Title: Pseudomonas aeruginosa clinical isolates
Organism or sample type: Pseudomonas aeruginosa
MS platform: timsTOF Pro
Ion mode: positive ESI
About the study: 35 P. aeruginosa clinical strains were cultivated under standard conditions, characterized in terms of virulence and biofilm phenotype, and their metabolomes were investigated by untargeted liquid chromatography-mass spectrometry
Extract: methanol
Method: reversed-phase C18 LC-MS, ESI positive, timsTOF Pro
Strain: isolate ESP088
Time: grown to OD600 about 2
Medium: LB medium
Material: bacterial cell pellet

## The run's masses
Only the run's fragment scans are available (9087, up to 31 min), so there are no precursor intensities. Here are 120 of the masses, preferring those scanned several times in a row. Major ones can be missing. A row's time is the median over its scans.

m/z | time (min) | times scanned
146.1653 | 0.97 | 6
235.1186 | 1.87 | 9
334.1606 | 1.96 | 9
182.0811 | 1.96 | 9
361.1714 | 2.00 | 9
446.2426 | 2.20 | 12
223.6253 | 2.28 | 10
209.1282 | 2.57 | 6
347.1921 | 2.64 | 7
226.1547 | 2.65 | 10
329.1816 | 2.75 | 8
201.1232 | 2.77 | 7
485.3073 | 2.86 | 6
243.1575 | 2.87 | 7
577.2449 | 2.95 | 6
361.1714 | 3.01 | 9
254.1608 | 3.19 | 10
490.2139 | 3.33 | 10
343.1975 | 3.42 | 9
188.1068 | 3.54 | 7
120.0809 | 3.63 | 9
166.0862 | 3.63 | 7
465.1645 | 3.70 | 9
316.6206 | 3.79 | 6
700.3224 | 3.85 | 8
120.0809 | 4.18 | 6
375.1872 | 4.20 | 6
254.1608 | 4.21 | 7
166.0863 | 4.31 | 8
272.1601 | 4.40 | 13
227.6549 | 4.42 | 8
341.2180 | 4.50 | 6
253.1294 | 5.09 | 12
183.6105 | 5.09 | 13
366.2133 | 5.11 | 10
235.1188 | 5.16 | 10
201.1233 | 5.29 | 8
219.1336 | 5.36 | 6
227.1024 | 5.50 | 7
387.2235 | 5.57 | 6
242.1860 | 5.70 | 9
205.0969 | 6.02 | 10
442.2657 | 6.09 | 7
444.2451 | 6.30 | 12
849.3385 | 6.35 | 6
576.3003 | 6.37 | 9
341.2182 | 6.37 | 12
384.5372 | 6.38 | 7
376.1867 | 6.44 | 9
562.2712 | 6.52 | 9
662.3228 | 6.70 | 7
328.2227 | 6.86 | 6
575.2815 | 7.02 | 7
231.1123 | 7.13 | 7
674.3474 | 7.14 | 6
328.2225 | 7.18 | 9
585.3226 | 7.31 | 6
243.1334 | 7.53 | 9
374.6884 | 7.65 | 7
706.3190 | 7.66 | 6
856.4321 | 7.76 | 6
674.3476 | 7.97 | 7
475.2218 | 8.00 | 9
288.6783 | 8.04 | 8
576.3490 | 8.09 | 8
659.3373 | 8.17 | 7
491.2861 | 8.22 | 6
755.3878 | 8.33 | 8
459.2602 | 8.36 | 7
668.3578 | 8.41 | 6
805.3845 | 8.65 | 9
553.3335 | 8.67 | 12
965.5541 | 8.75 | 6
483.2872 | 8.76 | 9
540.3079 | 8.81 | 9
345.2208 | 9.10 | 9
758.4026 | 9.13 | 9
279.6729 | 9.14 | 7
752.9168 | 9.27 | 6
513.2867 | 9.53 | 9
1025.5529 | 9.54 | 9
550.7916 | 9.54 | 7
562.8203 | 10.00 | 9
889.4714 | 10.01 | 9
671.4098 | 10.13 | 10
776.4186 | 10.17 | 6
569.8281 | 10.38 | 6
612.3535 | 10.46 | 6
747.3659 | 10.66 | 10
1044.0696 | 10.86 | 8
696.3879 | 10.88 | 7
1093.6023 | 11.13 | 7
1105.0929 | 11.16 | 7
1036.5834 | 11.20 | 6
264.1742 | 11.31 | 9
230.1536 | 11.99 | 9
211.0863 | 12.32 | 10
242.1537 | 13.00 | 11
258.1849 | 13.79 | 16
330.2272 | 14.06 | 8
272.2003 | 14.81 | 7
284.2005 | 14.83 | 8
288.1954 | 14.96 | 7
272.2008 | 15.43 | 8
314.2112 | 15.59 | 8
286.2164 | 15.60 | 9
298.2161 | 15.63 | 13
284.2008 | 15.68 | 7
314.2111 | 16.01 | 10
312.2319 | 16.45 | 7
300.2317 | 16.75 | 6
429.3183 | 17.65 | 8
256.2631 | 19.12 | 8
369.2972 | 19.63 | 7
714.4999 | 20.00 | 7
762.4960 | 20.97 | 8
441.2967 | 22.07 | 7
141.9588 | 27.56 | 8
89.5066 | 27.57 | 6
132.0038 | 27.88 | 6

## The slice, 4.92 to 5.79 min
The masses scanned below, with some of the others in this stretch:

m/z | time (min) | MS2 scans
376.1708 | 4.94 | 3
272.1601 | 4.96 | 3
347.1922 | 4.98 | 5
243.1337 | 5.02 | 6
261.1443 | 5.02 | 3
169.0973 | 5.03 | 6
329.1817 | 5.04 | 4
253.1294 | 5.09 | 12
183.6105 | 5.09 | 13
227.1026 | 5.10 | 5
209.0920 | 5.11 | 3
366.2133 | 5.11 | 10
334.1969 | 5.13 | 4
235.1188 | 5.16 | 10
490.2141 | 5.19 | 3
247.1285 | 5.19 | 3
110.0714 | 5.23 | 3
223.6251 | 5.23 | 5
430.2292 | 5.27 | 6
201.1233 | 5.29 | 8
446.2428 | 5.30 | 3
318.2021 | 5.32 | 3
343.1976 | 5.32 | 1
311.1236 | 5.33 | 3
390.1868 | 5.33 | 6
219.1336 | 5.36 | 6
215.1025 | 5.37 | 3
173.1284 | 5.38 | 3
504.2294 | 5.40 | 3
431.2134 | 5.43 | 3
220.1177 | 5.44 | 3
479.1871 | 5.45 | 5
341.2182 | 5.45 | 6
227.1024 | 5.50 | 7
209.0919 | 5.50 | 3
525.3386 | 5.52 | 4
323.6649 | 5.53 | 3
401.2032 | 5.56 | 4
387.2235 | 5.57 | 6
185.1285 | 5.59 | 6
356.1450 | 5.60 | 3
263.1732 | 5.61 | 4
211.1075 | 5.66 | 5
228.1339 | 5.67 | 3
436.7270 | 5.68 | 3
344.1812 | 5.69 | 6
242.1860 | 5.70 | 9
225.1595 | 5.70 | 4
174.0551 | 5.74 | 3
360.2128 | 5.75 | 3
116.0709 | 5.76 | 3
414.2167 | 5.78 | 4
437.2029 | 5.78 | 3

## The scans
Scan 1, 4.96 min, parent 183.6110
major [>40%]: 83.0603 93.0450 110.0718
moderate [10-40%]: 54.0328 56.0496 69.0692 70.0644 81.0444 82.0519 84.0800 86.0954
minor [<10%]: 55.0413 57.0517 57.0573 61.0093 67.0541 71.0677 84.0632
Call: Unknown.

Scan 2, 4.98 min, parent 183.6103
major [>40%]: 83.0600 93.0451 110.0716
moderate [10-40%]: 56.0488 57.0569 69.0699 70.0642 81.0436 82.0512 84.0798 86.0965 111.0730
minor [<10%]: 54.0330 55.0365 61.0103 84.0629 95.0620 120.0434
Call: No confident match or formula.

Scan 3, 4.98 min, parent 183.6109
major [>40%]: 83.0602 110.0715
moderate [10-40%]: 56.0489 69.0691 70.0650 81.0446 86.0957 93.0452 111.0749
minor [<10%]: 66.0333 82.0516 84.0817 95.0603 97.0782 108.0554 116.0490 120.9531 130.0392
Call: No confident match or formula.

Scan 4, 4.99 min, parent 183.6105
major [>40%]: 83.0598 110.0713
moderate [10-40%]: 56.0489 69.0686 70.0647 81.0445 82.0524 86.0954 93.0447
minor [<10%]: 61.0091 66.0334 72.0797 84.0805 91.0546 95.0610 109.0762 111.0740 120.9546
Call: No confident match or formula.

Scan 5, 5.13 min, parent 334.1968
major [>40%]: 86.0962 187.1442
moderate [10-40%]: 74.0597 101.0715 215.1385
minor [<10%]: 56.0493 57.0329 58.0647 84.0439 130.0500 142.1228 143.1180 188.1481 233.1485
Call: C14H28N3O6+; most likely C14H27N3O6 as [M+H]+. No structure assigned. (p = 0.99). Likely class: Polypeptides.
Annotated peaks:
- 56.0493: C3H6N+
- 74.0597: C3H8NO+
- 84.0439: C4H6NO+
- 86.0962: C5H12N+
- 101.0715: C4H9N2O+
- 142.1228: C8H16NO+ loss of C6H12N2O5
- 187.1442: C9H19N2O2+ loss of C5H9NO4
- 215.1385: C10H19N2O3+ loss of C4H9NO3
Ranked candidates for C14H27N3O6 [M+H]+:
- Thr-Leu-Thr, CC(C)CC(NC(=O)C(N)C(C)O)C(=O)NC(C(=O)O)C(C)O, p=19%
- Thr-Ile-Thr, CCC(C)C(NC(=O)C(N)C(C)O)C(=O)NC(C(=O)O)C(C)O, p=11%
- other, p=70%

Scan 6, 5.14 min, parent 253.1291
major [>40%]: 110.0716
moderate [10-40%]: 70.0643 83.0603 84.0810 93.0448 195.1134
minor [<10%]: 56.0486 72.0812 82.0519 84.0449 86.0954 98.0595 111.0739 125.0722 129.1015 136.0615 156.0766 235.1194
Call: Composition C11H17N4O3+; not identified further. (p = 1.00). Likely class: Carboxylic acids and derivatives.
Annotated peaks:
- 56.0486: C3H6N+ loss of C8H11N3O3
- 70.0643: C4H8N+ loss of C7H9N3O3
- 83.0603: C4H7N2+ loss of C7H10N2O3
- 84.0810: C5H10N+ loss of C6H7N3O3
- 93.0448: C5H5N2+ loss of C6H12N2O3
- 110.0716: C5H8N3+ loss of C6H9NO3
- 129.1015: C6H13N2O+ loss of C5H4N2O2
- 156.0766: C6H10N3O2+ loss of C5H7NO
- 195.1134: C10H15N2O2+ loss of CH2N2O
- 235.1194: C11H15N4O2+ loss of H2O

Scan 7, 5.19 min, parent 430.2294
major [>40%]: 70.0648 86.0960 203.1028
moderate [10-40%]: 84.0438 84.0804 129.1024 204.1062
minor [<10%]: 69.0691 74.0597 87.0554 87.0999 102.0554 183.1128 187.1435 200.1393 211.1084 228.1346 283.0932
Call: C18H32N5O7+; most likely C18H31N5O7 as [M+H]+. No structure assigned. (p = 0.98). Likely class: Polypeptides.
Annotated peaks:
- 69.0691: C5H9+
- 70.0648: C4H8N+
- 74.0597: C3H8NO+
- 84.0438: C4H6NO+
- 84.0804: C5H10N+
- 86.0960: C5H12N+
- 102.0554: C4H8NO2+
- 129.1024: C6H13N2O+
- 183.1128: C9H15N2O2+
- 187.1435: C9H19N2O2+
- 200.1393: C9H18N3O2+
- 203.1028: C8H15N2O4+
- 211.1084: C10H15N2O3+
- 228.1346: C10H18N3O3+
- 283.0932: C12H15N2O6+ loss of C6H17N3O
Ranked candidates for C18H31N5O7 [M+H]+:
- CCC(C)C(N)C(=O)NC(CC(N)=O)C(=O)N1CCCC1C(=O)NC(CO)C(=O)O (in silico), p=14%
- other, p=86%

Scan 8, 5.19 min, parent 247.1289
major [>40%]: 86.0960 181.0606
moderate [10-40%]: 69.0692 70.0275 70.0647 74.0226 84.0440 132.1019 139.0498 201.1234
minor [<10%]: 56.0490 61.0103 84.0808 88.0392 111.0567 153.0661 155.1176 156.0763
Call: C10H19N2O5+; most likely C10H18N2O5 as [M+H]+. No structure assigned. (p = 0.99).
Annotated peaks:
- 56.0490: C3H6N+ loss of C7H13NO5
- 69.0692: C5H9+ loss of C5H10N2O5
- 70.0647: C4H8N+ loss of C6H11NO5
- 84.0440: C4H6NO+ loss of C6H13NO4
- 84.0808: C5H10N+ loss of C5H9NO5
- 86.0960: C5H12N+ loss of C5H7NO5
- 88.0392: C3H6NO2+ loss of C7H13NO3
- 132.1019: C6H14NO2+ loss of C4H5NO3
- 153.0661: C7H9N2O2+
- 155.1176: C8H15N2O+ loss of C2H4O4
- 181.0606: C8H9N2O3+
- 201.1234: C9H17N2O3+ loss of CH2O2

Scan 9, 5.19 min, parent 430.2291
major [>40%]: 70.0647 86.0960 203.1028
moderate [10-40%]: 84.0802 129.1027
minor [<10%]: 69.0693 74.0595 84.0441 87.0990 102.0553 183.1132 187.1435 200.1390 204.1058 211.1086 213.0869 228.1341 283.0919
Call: C18H32N5O7+; most likely C18H31N5O7 as [M+H]+. No structure assigned. (p = 0.98). Likely class: Polypeptides.
Annotated peaks:
- 69.0693: C5H9+
- 70.0647: C4H8N+
- 84.0441: C4H6NO+
- 84.0802: C5H10N+
- 86.0960: C5H12N+
- 102.0553: C4H8NO2+
- 129.1027: C6H13N2O+
- 183.1132: C9H15N2O2+
- 200.1390: C9H18N3O2+
- 203.1028: C8H15N2O4+
- 211.1086: C10H15N2O3+
- 228.1341: C10H18N3O3+
- 283.0919: C12H15N2O6+ loss of C6H17N3O
Ranked candidates for C18H31N5O7 [M+H]+:
- CCC(C)C(N)C(=O)NC(CC(N)=O)C(=O)N1CCCC1C(=O)NC(CO)C(=O)O (in silico), p=14%
- other, p=86%

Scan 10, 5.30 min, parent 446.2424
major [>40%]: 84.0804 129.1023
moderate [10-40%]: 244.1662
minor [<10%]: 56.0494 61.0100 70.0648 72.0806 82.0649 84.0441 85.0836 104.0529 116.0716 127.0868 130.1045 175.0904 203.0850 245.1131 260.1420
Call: C19H36N5O5S+; most likely C19H35N5O5S as [M+H]+. No structure assigned. (p = 0.98). Likely class: Polypeptides.
Annotated peaks:
- 56.0494: C3H6N+
- 61.0100: C2H5S+
- 70.0648: C4H8N+
- 82.0649: C5H8N+
- 84.0804: C5H10N+
- 104.0529: C4H10NS+
- 116.0716: C5H10NO2+
- 127.0868: C6H11N2O+
- 129.1023: C6H13N2O+
- 175.0904: C7H15N2OS+
- 244.1662: C11H22N3O3+
Ranked candidates for C19H35N5O5S [M+H]+:
- CSCCC(NC(=O)C(C)N)C(=O)NC(CCCCN)C(=O)N1CCCC1C(=O)O (in silico), p=13%
- other, p=87%

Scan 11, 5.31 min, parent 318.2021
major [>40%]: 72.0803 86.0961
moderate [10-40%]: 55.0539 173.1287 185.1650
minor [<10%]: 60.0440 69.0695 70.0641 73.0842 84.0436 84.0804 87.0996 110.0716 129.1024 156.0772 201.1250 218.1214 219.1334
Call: C14H28N3O5+; most likely C14H27N3O5 as [M+H]+. No structure assigned. (p = 0.96). Likely class: Polypeptides.
Annotated peaks:
- 55.0539: C4H7+
- 60.0440: C2H6NO+
- 69.0695: C5H9+
- 72.0803: C4H10N+
- 84.0436: C4H6NO+
- 84.0804: C5H10N+
- 86.0961: C5H12N+
- 110.0716: C5H8N3+
- 173.1287: C8H17N2O2+ loss of C6H11NO3
- 185.1650: C10H21N2O+ loss of C4H7NO4
- 219.1334: C9H19N2O4+ loss of C5H9NO
Ranked candidates for C14H27N3O5 [M+H]+:
- Val-Ile-Ser, CCC(C)C(NC(=O)C(N)C(C)C)C(=O)NC(CO)C(=O)O, p=13%
- Val-Leu-Ser, CC(C)CC(NC(=O)C(N)C(C)C)C(=O)NC(CO)C(=O)O, p=6%
- Ile-Val-Ser, CCC(C)C(N)C(=O)NC(C(=O)NC(CO)C(=O)O)C(C)C, p=6%
- Leu-Val-Ser, CC(C)CC(N)C(=O)NC(C(=O)NC(CO)C(=O)O)C(C)C, p=3%
- other, p=72%

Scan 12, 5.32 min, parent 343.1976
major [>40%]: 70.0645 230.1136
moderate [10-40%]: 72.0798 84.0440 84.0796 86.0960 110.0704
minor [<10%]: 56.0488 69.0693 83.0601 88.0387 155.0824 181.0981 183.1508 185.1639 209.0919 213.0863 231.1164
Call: C15H27N4O5+; most likely C15H26N4O5 as [M+H]+. No structure assigned. (p = 0.96).
Annotated peaks:
- 56.0488: C3H6N+
- 69.0693: C5H9+
- 70.0645: C4H8N+
- 83.0601: C4H7N2+
- 84.0440: C4H6NO+
- 86.0960: C5H12N+
- 88.0387: C3H6NO2+
- 110.0704: C5H8N3+
- 155.0824: C7H11N2O2+ loss of C8H16N2O3
- 209.0919: C10H13N2O3+ loss of C5H14N2O2
- 213.0863: C9H13N2O4+ loss of C6H14N2O
- 230.1136: C9H16N3O4+ loss of C6H11NO

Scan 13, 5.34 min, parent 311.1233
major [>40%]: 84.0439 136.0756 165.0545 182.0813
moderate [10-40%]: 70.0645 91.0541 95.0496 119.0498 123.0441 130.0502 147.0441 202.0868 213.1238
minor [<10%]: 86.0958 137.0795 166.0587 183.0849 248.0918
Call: Neutral formula C14H18N2O6 ([M+H]+); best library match Glutamyltyrosine, SMILES c1(CC(NC(=O)CCC(N)C(=O)O)C(=O)O)ccc(O)cc1. (Carboxylic acids and derivatives).
Annotated peaks:
- 84.0439: C4H6NO+
- 91.0541: C7H7+ benzyl/tropylium
- 95.0496: C6H7O+
- 119.0498: C8H7O+ loss of C6H12N2O5
- 123.0441: C7H7O2+ loss of C7H12N2O4
- 130.0502: C5H8NO3+ loss of C9H11NO3
- 136.0756: C8H10NO+ tyrosine immonium
- 147.0441: C9H7O2+ loss of C5H12N2O4
- 165.0545: C9H9O3+ loss of C5H10N2O3
- 182.0813: C9H12NO3+ loss of C5H7NO3
- 202.0868: C12H12NO2+ loss of C2H7NO4
- 248.0918: C13H14NO4+ loss of CH5NO2

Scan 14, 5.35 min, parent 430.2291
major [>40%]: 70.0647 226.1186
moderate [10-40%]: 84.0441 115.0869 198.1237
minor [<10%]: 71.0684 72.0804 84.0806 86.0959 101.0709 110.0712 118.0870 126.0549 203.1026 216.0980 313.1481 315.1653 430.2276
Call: C18H32N5O7+; most likely C18H31N5O7 as [M+H]+. No structure assigned. (p = 0.99).
Annotated peaks:
- 70.0647: C4H8N+
- 72.0804: C4H10N+
- 84.0441: C4H6NO+
- 84.0806: C5H10N+
- 86.0959: C5H12N+
- 101.0709: C4H9N2O+
- 115.0869: C5H11N2O+
- 118.0870: C5H12NO2+
- 126.0549: C6H8NO2+
- 198.1237: C9H16N3O2+
- 203.1026: C8H15N2O4+
- 226.1186: C10H16N3O3+
- 315.1653: C13H23N4O5+ loss of C5H9NO2
- 430.2276: C18H32N5O7+ (precursor)
Ranked candidates for C18H31N5O7 [M+H]+:
- CC(C)C(NC(=O)C(CO)NC(=O)C(CCC(N)=O)NC(=O)C1CCCN1)C(=O)O (in silico), p=21%
- other, p=79%

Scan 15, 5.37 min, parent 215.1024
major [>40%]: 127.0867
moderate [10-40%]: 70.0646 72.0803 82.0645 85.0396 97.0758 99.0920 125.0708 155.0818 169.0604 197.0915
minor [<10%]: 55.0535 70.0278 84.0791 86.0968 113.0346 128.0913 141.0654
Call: C9H15N2O4+; most likely C9H14N2O4 as [M+H]+. No structure assigned. (p = 0.97). Likely class: Carboxylic acids and derivatives.
Annotated peaks:
- 55.0535: C4H7+ loss of C5H8N2O4
- 70.0646: C4H8N+ loss of C5H7NO4
- 72.0803: C4H10N+ loss of C5H5NO4
- 82.0645: C5H8N+ loss of C4H7NO4
- 85.0396: C3H5N2O+ loss of C6H10O3
- 86.0968: C5H12N+ loss of C4H3NO4
- 97.0758: C5H9N2+ loss of C4H6O4
- 99.0920: C5H11N2+ loss of C4H4O4
- 113.0346: C4H5N2O2+ loss of C5H10O2
- 125.0708: C6H9N2O+ loss of C3H6O3
- 127.0867: C6H11N2O+ loss of C3H4O3
- 141.0654: C6H9N2O2+ loss of C3H6O2
- 155.0818: C7H11N2O2+ loss of C2H4O2
- 169.0604: C7H9N2O3+ loss of C2H6O
- 197.0915: C9H13N2O3+ loss of H2O

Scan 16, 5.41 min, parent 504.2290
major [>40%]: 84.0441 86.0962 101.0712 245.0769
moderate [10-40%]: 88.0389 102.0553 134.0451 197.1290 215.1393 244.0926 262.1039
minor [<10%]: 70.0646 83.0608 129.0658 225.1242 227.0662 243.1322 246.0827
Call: C20H34N5O10+; most likely C20H33N5O10 as [M+H]+. No structure assigned. (p = 0.99). Likely class: Polypeptides.
Annotated peaks:
- 70.0646: C4H8N+
- 83.0608: C4H7N2+
- 84.0441: C4H6NO+
- 86.0962: C5H12N+
- 88.0389: C3H6NO2+
- 101.0712: C4H9N2O+
- 102.0553: C4H8NO2+
- 129.0658: C5H9N2O2+
- 134.0451: C4H8NO4+
- 197.1290: C10H17N2O2+
- 215.1393: C10H19N2O3+
- 225.1242: C11H17N2O3+
- 227.0662: C9H11N2O5+
- 244.0926: C9H14N3O5+
- 245.0769: C9H13N2O6+
- 262.1039: C9H16N3O6+
Ranked candidates for C20H33N5O10 [M+H]+:
- CC(C)CC(NC(=O)C(N)CCC(=O)O)C(=O)NC(CCC(N)=O)C(=O)NC(CC(=O)O)C(=O)O (in silico), p=12%
- other, p=88%

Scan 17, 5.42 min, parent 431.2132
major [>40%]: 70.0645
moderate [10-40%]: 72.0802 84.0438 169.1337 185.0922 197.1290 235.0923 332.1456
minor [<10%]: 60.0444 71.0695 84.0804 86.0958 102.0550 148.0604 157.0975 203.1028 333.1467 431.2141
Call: C18H31N4O8+; most likely C18H30N4O8 as [M+H]+. No structure assigned. (p = 1.00). Likely class: Polypeptides.
Annotated peaks:
- 70.0645: C4H8N+
- 72.0802: C4H10N+
- 84.0438: C4H6NO+
- 86.0958: C5H12N+
- 169.1337: C9H17N2O+
- 185.0922: C8H13N2O3+
- 197.1290: C10H17N2O2+
- 203.1028: C8H15N2O4+
- 235.0923: C8H15N2O6+ loss of C10H16N2O2
- 332.1456: C13H22N3O7+ loss of C5H9NO
- 431.2141: C18H31N4O8+ (precursor)
Ranked candidates for C18H30N4O8 [M+H]+:
- CC(C)C(N)C(=O)N1CCCC1C(=O)NC(CO)C(=O)NC(CCC(=O)O)C(=O)O (in silico), p=20%
- other, p=80%

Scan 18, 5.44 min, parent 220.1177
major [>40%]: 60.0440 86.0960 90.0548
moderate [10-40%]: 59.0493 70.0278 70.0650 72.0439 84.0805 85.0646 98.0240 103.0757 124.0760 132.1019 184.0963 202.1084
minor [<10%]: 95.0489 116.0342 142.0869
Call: Tentative: pantothenic acid (C9H17NO5, [M+H]+), CC(C)(CO)C(O)C(=O)NCCC(=O)O, or a close isomer. (Organic oxygen compounds / Organooxygen compounds).
Annotated peaks:
- 59.0493: C3H7O+ loss of C6H11NO4
- 70.0278: C3H4NO+ loss of C6H14O4
- 72.0439: C3H6NO+ loss of C6H12O4
- 85.0646: C5H9O+ loss of C4H9NO4
- 86.0960: C5H12N+ loss of C4H6O5
- 90.0548: C3H8NO2+ loss of C6H10O3
- 95.0489: C6H7O+
- 98.0240: C4H4NO2+
- 103.0757: C5H11O2+ loss of C4H7NO3
- 116.0342: C4H6NO3+ loss of C5H12O2
- 124.0760: C7H10NO+
- 142.0869: C7H12NO2+ loss of C2H6O3
- 184.0963: C9H14NO3+ loss of 2 H2O
- 202.1084: C9H16NO4+ loss of H2O

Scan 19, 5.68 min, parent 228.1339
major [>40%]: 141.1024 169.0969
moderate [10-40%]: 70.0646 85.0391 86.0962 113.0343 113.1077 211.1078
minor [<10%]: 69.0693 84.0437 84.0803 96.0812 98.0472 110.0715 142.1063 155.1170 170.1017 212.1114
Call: C10H18N3O3+; most likely C10H17N3O3 as [M+H]+. No structure assigned. (p = 0.88). Likely class: Carboxylic acids and derivatives.
Annotated peaks:
- 69.0693: C5H9+ loss of C5H9N3O3
- 70.0646: C4H8N+ loss of C6H10N2O3
- 84.0437: C4H6NO+ loss of C6H12N2O2
- 84.0803: C5H10N+ loss of C5H8N2O3
- 85.0391: C3H5N2O+ loss of C7H13NO2
- 86.0962: C5H12N+ loss of C5H6N2O3
- 96.0812: C6H10N+ loss of C4H8N2O3
- 110.0715: C5H8N3+ loss of C5H10O3
- 113.0343: C4H5N2O2+ loss of C6H13NO
- 113.1077: C6H13N2+ loss of C4H5NO3
- 141.1024: C7H13N2O+ loss of C3H5NO2
- 169.0969: C8H13N2O2+ loss of C2H5NO
- 211.1078: C10H15N2O3+ loss of NH3
Ranked candidates for C10H17N3O3 [M+H]+:
- Cordycedipeptide A, CCC(C)C1NC(=O)C(CC(N)=O)NC1=O, p=39%
- CC(C)CC1NC(=O)C(CC(N)=O)NC1=O, p=20%
- other, p=41%

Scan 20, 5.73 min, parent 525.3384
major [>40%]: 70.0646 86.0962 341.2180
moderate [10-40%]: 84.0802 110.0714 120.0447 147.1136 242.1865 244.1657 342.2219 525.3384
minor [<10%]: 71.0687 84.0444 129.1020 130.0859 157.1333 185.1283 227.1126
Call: C25H45N6O6+; most likely C25H44N6O6 as [M+H]+. No structure assigned. (p = 0.95). Likely class: Polypeptides.
Annotated peaks:
- 70.0646: C4H8N+
- 84.0444: C4H6NO+
- 84.0802: C5H10N+
- 86.0962: C5H12N+
- 110.0714: C5H8N3+
- 120.0447: C7H6NO+
- 129.1020: C6H13N2O+
- 130.0859: C6H12NO2+
- 147.1136: C6H15N2O2+
- 157.1333: C8H17N2O+
- 185.1283: C9H17N2O2+
- 242.1865: C12H24N3O2+
- 244.1657: C11H22N3O3+
- 341.2180: C16H29N4O4+ loss of C9H16N2O2
- 525.3384: C25H45N6O6+ (precursor)
Ranked candidates for C25H44N6O6 [M+H]+:
- CCC(C)C(NC(=O)C(C)N)C(=O)N1CCCC1C(=O)N1CCCC1C(=O)NC(CCCCN)C(=O)O (in silico), p=15%
- CC(C)CC(NC(=O)C(C)N)C(=O)N1CCCC1C(=O)N1CCCC1C(=O)NC(CCCCN)C(=O)O (in silico), p=9%
- other, p=76%

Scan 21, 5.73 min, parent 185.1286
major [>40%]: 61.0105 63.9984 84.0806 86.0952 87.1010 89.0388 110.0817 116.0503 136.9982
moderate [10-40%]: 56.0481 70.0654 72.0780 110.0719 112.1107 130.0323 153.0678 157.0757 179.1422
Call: C9H17N2O2+; most likely C9H16N2O2 as [M+H]+. No structure assigned.

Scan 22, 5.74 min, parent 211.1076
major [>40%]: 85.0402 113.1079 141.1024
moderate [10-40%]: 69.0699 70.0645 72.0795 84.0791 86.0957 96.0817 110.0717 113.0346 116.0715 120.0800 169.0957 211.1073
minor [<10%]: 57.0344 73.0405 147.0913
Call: Elutes with scan 19, and together they fit one molecule, C10H17N3O3, as [M+H]+ there and [M+H-NH3]+ here. That would make the ion C10H15N2O3+.
Annotated peaks:
- 57.0344: C3H5O+ loss of C7H10N2O2
- 69.0699: C5H9+ loss of C5H6N2O3
- 70.0645: C4H8N+ loss of C6H7NO3
- 73.0405: C2H5N2O+ loss of C8H10O2
- 85.0402: C3H5N2O+ loss of C7H10O2
- 86.0957: C5H12N+ loss of C5H3NO3
- 96.0817: C6H10N+ loss of C4H5NO3
- 113.0346: C4H5N2O2+ loss of C6H10O
- 113.1079: C6H13N2+ loss of C4H2O3
- 116.0715: C5H10NO2+ loss of C5H5NO
- 120.0800: C8H10N+ loss of C2H5NO3
- 141.1024: C7H13N2O+ loss of C3H2O2
- 147.0913: C9H11N2+ loss of CH2O2 + H2O
- 211.1073: C10H15N2O3+ (precursor)
Ranked candidates for C10H14N2O3 [M+H]+:
- 1-acetyl-3-(2-methylpropylidene)piperazine-2,5-dione, CC(=O)N1CC(=O)NC(=CC(C)C)C1=O, p=15%
- other, p=85%

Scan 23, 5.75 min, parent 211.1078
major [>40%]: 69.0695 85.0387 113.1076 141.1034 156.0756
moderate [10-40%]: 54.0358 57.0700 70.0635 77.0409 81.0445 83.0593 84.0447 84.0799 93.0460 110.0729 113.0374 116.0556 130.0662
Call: Elutes with scan 19, and the two masses fit one molecule, C10H17N3O3, as [M+H]+ there and [M+H-NH3]+ here. So this ion is probably C10H15N2O3+.

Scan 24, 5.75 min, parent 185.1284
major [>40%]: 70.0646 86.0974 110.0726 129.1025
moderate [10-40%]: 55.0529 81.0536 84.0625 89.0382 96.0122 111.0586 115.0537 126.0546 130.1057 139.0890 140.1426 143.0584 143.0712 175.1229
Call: C9H17N2O2+; most likely C9H16N2O2 as [M+H]+. No structure assigned.

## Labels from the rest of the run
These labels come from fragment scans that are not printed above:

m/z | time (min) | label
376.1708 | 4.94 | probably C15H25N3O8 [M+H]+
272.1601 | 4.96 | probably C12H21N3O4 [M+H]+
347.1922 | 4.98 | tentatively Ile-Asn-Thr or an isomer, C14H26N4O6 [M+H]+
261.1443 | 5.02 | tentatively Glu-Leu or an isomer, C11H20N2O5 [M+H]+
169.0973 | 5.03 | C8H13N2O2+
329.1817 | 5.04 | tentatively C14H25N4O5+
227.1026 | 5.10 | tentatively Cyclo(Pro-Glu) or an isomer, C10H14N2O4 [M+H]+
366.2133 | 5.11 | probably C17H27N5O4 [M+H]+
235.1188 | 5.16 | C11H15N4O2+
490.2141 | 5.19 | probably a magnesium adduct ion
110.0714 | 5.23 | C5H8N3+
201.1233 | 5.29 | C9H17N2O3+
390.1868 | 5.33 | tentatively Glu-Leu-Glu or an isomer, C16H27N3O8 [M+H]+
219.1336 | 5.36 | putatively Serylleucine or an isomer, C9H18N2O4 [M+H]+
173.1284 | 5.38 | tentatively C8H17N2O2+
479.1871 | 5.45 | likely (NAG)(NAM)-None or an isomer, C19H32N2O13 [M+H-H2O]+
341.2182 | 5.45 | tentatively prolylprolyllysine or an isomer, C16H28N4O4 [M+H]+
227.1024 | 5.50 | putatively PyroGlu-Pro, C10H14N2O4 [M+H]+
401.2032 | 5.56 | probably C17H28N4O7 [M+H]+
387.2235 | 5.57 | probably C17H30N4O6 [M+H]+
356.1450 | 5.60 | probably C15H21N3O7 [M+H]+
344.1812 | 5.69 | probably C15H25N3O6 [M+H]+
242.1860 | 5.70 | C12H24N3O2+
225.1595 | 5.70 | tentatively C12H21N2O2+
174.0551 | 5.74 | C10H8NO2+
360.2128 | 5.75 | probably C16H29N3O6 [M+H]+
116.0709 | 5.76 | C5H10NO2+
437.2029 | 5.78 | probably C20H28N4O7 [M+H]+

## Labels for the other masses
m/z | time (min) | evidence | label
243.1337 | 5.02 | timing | probably [M+H-H2O]+ of the molecule that gives 261.1443 (tentatively Glu-Leu or an isomer)
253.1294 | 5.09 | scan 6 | C11H17N4O3+
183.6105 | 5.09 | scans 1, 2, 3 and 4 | not assigned
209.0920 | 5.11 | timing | probably [M+H-H2O]+ of the molecule that gives 227.1026 (tentatively Cyclo(Pro-Glu) or an isomer)
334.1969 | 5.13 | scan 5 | probably C14H27N3O6 [M+H]+
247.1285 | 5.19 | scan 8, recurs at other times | probably C10H18N2O5 [M+H]+ (perhaps background, or a peak's tail)
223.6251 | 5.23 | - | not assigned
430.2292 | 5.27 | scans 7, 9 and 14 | probably C18H31N5O7 [M+H]+
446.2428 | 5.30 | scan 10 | probably C19H35N5O5S [M+H]+
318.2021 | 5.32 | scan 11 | probably C14H27N3O5 [M+H]+
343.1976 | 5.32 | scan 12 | probably C15H26N4O5 [M+H]+
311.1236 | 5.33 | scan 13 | putatively Glutamyltyrosine, C14H18N2O6 [M+H]+
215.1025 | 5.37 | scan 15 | probably C9H14N2O4 [M+H]+
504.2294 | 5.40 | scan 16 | probably C20H33N5O10 [M+H]+
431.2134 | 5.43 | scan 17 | probably C18H30N4O8 [M+H]+
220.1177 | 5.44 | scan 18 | tentatively pantothenic acid or an isomer, C9H17NO5 [M+H]+
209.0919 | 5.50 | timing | probably [M+H-H2O]+ of the molecule that gives 227.1024 (putatively PyroGlu-Pro)
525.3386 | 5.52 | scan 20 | probably C25H44N6O6 [M+H]+
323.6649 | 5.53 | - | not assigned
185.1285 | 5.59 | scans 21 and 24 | probably C9H16N2O2 [M+H]+
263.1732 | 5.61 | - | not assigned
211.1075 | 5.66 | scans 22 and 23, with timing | probably [M+H-NH3]+ of the molecule that gives 228.1339 (C10H17N3O3)
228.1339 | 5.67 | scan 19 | probably C10H17N3O3 [M+H]+
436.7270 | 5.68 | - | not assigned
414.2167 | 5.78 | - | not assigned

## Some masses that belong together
- At 5.02 min, 2 masses probably come from one molecule, tentatively Glu-Leu or an isomer (C11H20N2O5): 261.1443 [M+H]+ and 243.1337 [M+H-H2O]+.
- At 5.10 min, 2 masses probably come from one molecule, tentatively Cyclo(Pro-Glu) or an isomer (C10H14N2O4): 227.1026 [M+H]+ and 209.0920 [M+H-H2O]+.
- At 5.50 min, 2 masses probably come from one molecule, putatively PyroGlu-Pro (C10H14N2O4): 227.1024 [M+H]+ and 209.0919 [M+H-H2O]+.
- At 5.67 min, 2 masses probably come from one molecule, C10H17N3O3: 228.1339 [M+H]+ and 211.1075 [M+H-NH3]+.